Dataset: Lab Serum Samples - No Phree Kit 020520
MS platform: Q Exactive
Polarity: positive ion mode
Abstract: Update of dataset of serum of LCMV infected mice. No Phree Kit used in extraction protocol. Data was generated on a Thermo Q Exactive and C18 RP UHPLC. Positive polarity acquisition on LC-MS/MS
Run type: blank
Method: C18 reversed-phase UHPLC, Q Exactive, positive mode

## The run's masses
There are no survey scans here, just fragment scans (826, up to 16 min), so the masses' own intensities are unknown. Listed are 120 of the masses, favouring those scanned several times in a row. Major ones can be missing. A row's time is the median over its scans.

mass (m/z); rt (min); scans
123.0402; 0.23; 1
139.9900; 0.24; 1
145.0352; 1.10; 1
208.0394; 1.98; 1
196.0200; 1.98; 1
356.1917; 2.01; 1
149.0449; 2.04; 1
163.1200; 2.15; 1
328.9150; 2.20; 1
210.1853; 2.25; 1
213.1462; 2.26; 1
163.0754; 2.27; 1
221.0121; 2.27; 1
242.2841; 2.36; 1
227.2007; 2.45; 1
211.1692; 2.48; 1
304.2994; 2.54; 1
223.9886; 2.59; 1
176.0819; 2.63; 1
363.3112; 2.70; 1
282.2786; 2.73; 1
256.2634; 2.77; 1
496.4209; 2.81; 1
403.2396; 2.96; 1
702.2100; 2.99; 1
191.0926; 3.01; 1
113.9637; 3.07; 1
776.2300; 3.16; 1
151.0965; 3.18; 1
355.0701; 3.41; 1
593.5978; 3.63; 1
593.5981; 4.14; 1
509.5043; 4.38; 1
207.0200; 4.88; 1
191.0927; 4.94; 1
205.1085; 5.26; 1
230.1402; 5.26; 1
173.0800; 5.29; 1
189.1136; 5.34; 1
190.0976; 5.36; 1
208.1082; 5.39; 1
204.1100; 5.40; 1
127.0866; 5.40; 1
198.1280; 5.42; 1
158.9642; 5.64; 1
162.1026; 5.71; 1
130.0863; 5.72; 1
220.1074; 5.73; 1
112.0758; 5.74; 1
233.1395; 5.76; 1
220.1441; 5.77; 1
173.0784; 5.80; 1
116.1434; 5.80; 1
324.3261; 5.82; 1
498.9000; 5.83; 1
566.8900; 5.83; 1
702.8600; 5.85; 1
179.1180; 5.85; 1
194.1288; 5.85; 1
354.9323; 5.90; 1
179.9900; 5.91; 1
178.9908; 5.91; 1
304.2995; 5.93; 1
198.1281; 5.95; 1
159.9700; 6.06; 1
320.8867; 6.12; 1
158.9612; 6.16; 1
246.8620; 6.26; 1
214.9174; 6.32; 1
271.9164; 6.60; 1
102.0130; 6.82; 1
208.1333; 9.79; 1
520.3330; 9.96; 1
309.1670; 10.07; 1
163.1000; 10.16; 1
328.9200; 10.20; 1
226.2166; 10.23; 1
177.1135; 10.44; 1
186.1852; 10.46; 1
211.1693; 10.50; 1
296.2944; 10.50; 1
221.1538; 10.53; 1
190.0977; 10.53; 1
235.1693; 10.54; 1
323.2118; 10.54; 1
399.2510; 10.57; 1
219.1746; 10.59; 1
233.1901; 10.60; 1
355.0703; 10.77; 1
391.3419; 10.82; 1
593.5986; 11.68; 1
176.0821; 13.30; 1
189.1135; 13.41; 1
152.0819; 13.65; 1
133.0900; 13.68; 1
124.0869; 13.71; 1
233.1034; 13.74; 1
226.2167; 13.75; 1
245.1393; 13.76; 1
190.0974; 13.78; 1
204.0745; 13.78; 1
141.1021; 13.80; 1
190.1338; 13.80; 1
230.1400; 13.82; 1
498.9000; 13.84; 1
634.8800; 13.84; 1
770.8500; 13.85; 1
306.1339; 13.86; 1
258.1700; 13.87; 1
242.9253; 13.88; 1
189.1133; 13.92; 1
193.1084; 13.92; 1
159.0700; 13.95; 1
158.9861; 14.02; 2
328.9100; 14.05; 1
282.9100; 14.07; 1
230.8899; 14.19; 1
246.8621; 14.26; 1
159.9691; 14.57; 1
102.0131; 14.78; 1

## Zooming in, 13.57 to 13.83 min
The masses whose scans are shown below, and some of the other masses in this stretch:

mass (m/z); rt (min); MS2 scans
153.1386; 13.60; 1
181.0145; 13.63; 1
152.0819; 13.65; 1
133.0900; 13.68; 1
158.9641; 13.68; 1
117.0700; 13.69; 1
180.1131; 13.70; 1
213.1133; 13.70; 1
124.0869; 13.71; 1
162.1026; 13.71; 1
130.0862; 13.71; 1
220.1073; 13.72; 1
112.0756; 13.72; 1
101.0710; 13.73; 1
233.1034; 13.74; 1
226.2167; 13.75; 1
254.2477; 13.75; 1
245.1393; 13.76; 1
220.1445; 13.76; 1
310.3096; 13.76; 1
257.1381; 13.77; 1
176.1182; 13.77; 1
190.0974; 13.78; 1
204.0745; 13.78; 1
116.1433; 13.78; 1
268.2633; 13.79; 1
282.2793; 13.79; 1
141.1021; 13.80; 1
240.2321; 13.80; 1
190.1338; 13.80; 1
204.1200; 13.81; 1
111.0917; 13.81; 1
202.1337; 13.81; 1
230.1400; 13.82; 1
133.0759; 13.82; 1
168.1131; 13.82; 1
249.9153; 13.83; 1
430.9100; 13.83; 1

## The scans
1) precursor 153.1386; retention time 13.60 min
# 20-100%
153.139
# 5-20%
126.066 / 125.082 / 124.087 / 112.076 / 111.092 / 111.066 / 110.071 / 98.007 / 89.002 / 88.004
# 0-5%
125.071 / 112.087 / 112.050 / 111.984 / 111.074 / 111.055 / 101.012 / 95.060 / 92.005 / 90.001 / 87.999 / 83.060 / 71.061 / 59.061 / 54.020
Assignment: Ion formula probably C9H17N2+. Another ion of the same compound would help confirm this.

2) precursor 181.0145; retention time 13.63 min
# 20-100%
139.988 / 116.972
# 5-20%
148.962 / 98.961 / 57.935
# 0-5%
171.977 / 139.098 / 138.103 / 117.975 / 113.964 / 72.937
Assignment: Likely inorganic or metal-containing ion.

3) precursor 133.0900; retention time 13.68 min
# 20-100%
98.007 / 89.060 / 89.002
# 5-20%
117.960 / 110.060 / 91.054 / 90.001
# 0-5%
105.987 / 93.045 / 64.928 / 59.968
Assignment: No confident match or formula.

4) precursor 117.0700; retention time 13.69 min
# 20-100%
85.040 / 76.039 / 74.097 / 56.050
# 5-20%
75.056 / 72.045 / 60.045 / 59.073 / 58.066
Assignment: Unassigned.

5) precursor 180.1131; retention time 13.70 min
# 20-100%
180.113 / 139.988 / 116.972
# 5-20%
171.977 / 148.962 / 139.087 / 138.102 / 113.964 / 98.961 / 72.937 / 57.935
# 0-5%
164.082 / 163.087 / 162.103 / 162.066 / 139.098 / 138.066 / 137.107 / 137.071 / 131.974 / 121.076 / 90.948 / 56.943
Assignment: Ion formula C9H14N3O+; adduct and structure open. Another ion of the same compound would help confirm this. Much of the strong signal is not assigned to this ion.

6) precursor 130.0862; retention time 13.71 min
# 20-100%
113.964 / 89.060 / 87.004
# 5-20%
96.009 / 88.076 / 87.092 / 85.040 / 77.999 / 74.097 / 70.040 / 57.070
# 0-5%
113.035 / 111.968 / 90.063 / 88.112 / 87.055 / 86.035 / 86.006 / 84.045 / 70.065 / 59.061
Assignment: Ion formula C6H12NO2+; adduct and structure open.

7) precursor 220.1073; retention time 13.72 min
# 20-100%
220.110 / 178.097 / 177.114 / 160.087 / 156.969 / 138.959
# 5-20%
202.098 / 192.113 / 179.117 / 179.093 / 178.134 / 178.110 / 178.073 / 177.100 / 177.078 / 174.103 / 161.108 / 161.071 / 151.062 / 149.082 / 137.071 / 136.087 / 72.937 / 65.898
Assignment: Losses from the precursor: H2O to 202.098, CO to 192.113, C2H2O to 178.097, C2H4O2 to 160.087.

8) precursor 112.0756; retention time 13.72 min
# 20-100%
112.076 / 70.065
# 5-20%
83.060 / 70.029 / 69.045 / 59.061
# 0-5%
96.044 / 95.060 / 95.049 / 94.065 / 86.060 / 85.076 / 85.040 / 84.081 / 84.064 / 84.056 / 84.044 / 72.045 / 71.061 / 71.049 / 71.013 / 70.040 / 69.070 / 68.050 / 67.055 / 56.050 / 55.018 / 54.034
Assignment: C6H10NO+; most likely C6H9NO as [M+H]+. No structure assigned.
Fragment ions:
- 54.034 C3H4N+ (C3H6O lost)
- 56.050 C3H6N+ (C3H4O lost)
- 67.055 C5H7+ (CH3NO lost)
- 69.070 C5H9+ (HNCO lost)
- 70.029 C3H4NO+ (C3H6 lost)
- 70.065 C4H8N+ (C2H2O lost)
- 71.049 C4H7O+ (C2H3N lost)
- 84.044 C4H6NO+ (C2H4 lost)
- 84.081 C5H10N+ (CO lost)
- 94.065 C6H8N+ (H2O lost)
- 95.049 C6H7O+ (NH3 lost)
- 96.044 C5H6NO+ (CH4 lost)
- 112.076 C6H10NO+ (precursor)

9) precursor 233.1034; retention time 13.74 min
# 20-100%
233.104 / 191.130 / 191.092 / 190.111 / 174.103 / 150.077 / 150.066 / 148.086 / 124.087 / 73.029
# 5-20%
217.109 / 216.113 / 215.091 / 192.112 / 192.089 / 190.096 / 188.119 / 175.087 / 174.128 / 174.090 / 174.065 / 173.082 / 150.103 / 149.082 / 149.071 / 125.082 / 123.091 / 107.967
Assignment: Losses from the precursor: C2H4O2 to 173.082.

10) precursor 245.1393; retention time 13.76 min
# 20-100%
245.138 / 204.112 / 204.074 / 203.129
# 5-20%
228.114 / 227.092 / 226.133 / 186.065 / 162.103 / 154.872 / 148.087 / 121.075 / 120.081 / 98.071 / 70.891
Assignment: Losses from the precursor: NH3 to 228.114, C2H2O to 203.129.

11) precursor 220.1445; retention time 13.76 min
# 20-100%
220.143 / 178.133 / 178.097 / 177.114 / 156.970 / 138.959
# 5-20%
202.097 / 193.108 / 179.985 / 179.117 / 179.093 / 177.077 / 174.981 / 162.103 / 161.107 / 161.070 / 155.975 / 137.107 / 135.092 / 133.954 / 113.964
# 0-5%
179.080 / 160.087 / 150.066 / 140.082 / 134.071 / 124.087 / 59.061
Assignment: Unassigned.

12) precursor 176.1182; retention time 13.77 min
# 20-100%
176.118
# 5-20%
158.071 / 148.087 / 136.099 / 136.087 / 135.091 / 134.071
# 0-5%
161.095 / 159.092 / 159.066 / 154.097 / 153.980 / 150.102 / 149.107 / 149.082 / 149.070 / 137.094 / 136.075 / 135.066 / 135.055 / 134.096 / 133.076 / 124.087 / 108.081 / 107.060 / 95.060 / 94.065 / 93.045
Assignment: Ion formula probably C10H14N3+. The call may need more than this one scan.
Fragment ions:
- 93.045 C5H5N2+ (C5H9N lost)
- 94.065 C6H8N+ (C4H6N2 lost)
- 95.060 C5H7N2+ (C5H7N lost)
- 107.060 C6H7N2+ (C4H7N lost)
- 108.081 C7H10N+ (C3H4N2 lost)
- 124.087 C6H10N3+ (C4H4 lost)
- 133.076 C8H9N2+ (C2H5N lost)
- 134.071 C7H8N3+ (C3H6 lost)
- 134.096 C9H12N+ (CH2N2 lost)
- 135.091 C8H11N2+ (C2H3N lost)
- 136.087 C7H10N3+ (C3H4 lost)
- 136.099 C8H12N2+•
- 137.094 C7H11N3+•
- 148.087 C8H10N3+ (C2H4 lost)
- 149.107 C9H13N2+ (HCN lost)
- 150.102 C8H12N3+ (C2H2 lost)
- 159.092 C10H11N2+ (NH3 lost)
- 161.095 C9H11N3+•
- 176.118 C10H14N3+ (precursor)

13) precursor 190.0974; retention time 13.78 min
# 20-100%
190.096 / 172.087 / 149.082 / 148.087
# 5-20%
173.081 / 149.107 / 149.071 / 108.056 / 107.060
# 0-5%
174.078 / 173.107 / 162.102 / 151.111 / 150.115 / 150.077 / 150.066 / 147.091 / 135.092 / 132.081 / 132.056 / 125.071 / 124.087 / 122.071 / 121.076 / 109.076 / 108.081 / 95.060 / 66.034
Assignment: Losses from the precursor: H2O to 172.087, CO to 162.102, C2H2O to 148.087, HNCO to 147.091.

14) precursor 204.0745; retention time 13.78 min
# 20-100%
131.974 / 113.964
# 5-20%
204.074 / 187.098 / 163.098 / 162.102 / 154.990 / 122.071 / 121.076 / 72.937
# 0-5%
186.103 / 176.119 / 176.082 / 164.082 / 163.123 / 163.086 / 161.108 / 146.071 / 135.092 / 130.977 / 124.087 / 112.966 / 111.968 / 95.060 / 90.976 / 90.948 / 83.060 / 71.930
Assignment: Ion formula probably C8H11N3NaO2+. Another ion of the same compound would help confirm this. Much of the strong signal is not assigned to this ion.

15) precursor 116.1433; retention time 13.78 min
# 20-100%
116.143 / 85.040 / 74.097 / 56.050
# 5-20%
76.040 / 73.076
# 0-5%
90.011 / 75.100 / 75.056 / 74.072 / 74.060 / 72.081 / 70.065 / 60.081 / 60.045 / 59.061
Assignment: C7H18N+; most likely C7H17N as [M+H]+. No structure assigned.

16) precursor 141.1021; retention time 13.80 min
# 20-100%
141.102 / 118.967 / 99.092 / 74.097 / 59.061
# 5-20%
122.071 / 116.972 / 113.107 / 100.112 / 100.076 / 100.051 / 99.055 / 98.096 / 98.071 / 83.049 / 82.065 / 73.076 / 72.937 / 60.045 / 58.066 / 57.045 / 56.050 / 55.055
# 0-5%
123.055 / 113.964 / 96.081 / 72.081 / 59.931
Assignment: C7H13N2O+; most likely C7H12N2O as [M+H]+. No structure assigned.
Fragment ions:
- 55.055 C4H7+ (C3H6N2O lost)
- 56.050 C3H6N+ (C4H7NO lost)
- 57.045 C2H5N2+ (C5H8O lost)
- 58.066 C3H8N+ (C4H5NO lost)
- 59.061 C2H7N2+ (C5H6O lost)
- 60.045 C2H6NO+ (C5H7N lost)
- 72.081 C4H10N+ (C3H3NO lost)
- 73.076 C3H9N2+ (C4H4O lost)
- 74.097 C4H12N+ (C3HNO lost)
- 82.065 C5H8N+ (C2H5NO lost)
- 83.049 C5H7O+ (C2H6N2 lost)
- 96.081 C6H10N+ (CH3NO lost)
- 98.096 C6H12N+ (HNCO lost)
- 99.055 C4H7N2O+ (C3H6 lost)
- 99.092 C5H11N2+ (C2H2O lost)
- 100.076 C5H10NO+ (C2H3N lost)
- 113.107 C6H13N2+ (CO lost)
- 141.102 C7H13N2O+ (precursor)

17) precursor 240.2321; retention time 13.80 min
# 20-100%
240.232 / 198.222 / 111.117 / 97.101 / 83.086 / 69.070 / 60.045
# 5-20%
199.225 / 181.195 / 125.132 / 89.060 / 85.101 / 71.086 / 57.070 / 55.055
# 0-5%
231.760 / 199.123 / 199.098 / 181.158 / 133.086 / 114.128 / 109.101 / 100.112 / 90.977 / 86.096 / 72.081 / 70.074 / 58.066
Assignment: Ion formula C15H30NO+; adduct and structure open.
Fragment ions:
- 55.055 C4H7+
- 57.070 C4H9+
- 60.045 C2H6NO+
- 69.070 C5H9+
- 71.086 C5H11+
- 83.086 C6H11+
- 85.101 C6H13+
- 97.101 C7H13+
- 111.117 C8H15+
- 114.128 C7H16N+
- 125.132 C9H17+
- 181.195 C13H25+ (C2H5NO lost)
- 198.222 C13H28N+ (C2H2O lost)
- 240.232 C15H30NO+ (precursor)

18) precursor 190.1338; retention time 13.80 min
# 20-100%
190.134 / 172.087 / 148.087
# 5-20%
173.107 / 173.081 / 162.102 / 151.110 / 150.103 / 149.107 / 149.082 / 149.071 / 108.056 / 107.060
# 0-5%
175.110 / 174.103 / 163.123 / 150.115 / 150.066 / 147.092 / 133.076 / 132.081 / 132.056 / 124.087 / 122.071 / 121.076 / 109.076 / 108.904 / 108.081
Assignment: Ion formula probably C11H16N3+. The call may need more than this one scan.
Fragment ions:
- 107.060 C6H7N2+ (C5H9N lost)
- 108.056 C5H6N3+ (C6H10 lost)
- 108.081 C7H10N+ (C4H6N2 lost)
- 109.076 C6H9N2+ (C5H7N lost)
- 121.076 C7H9N2+ (C4H7N lost)
- 122.071 C6H8N3+ (C5H8 lost)
- 124.087 C6H10N3+ (C5H6 lost)
- 132.056 C7H6N3+ (C4H10 lost)
- 132.081 C9H10N+ (C2H6N2 lost)
- 133.076 C8H9N2+ (C3H7N lost)
- 147.092 C9H11N2+ (C2H5N lost)
- 148.087 C8H10N3+ (C3H6 lost)
- 149.107 C9H13N2+ (C2H3N lost)
- 150.103 C8H12N3+ (C3H4 lost)
- 150.115 C9H14N2+•
- 151.110 C8H13N3+•
- 162.102 C9H12N3+ (C2H4 lost)
- 163.123 C10H15N2+ (HCN lost)
- 173.107 C11H13N2+ (NH3 lost)
- 174.103 C10H12N3+ (CH4 lost)
- 175.110 C10H13N3+•
- 190.134 C11H16N3+ (precursor)

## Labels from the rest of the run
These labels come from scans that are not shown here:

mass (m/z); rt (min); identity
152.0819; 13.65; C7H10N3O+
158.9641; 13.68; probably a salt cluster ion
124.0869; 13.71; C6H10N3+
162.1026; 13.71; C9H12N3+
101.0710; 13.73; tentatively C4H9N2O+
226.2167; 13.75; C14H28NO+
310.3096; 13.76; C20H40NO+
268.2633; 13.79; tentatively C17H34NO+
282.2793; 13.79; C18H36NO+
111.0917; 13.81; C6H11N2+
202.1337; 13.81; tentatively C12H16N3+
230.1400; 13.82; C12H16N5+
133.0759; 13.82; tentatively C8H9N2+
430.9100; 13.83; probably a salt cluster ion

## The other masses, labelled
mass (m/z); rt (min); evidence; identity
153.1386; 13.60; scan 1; tentatively C9H17N2+
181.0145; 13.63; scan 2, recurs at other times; probably an inorganic or metal-containing ion (perhaps background, or a peak's tail)
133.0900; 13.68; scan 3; unlabelled
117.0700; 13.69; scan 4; unlabelled
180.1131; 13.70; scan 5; probably C9H14N3O+ (the spectrum may be mixed)
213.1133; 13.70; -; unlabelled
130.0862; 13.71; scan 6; probably C6H12NO2+
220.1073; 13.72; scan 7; unlabelled
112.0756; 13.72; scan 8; probably C6H9NO [M+H]+
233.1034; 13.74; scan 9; unlabelled
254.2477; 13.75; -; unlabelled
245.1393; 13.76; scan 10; unlabelled
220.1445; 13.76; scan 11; unlabelled
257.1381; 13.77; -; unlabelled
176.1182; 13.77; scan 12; tentatively C10H14N3+
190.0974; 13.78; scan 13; unlabelled
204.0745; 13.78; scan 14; tentatively C8H11N3NaO2+ (the spectrum may be mixed)
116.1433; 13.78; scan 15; probably C7H17N [M+H]+
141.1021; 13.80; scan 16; probably C7H12N2O [M+H]+
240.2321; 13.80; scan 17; C15H30NO+
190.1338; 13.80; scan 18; tentatively C11H16N3+
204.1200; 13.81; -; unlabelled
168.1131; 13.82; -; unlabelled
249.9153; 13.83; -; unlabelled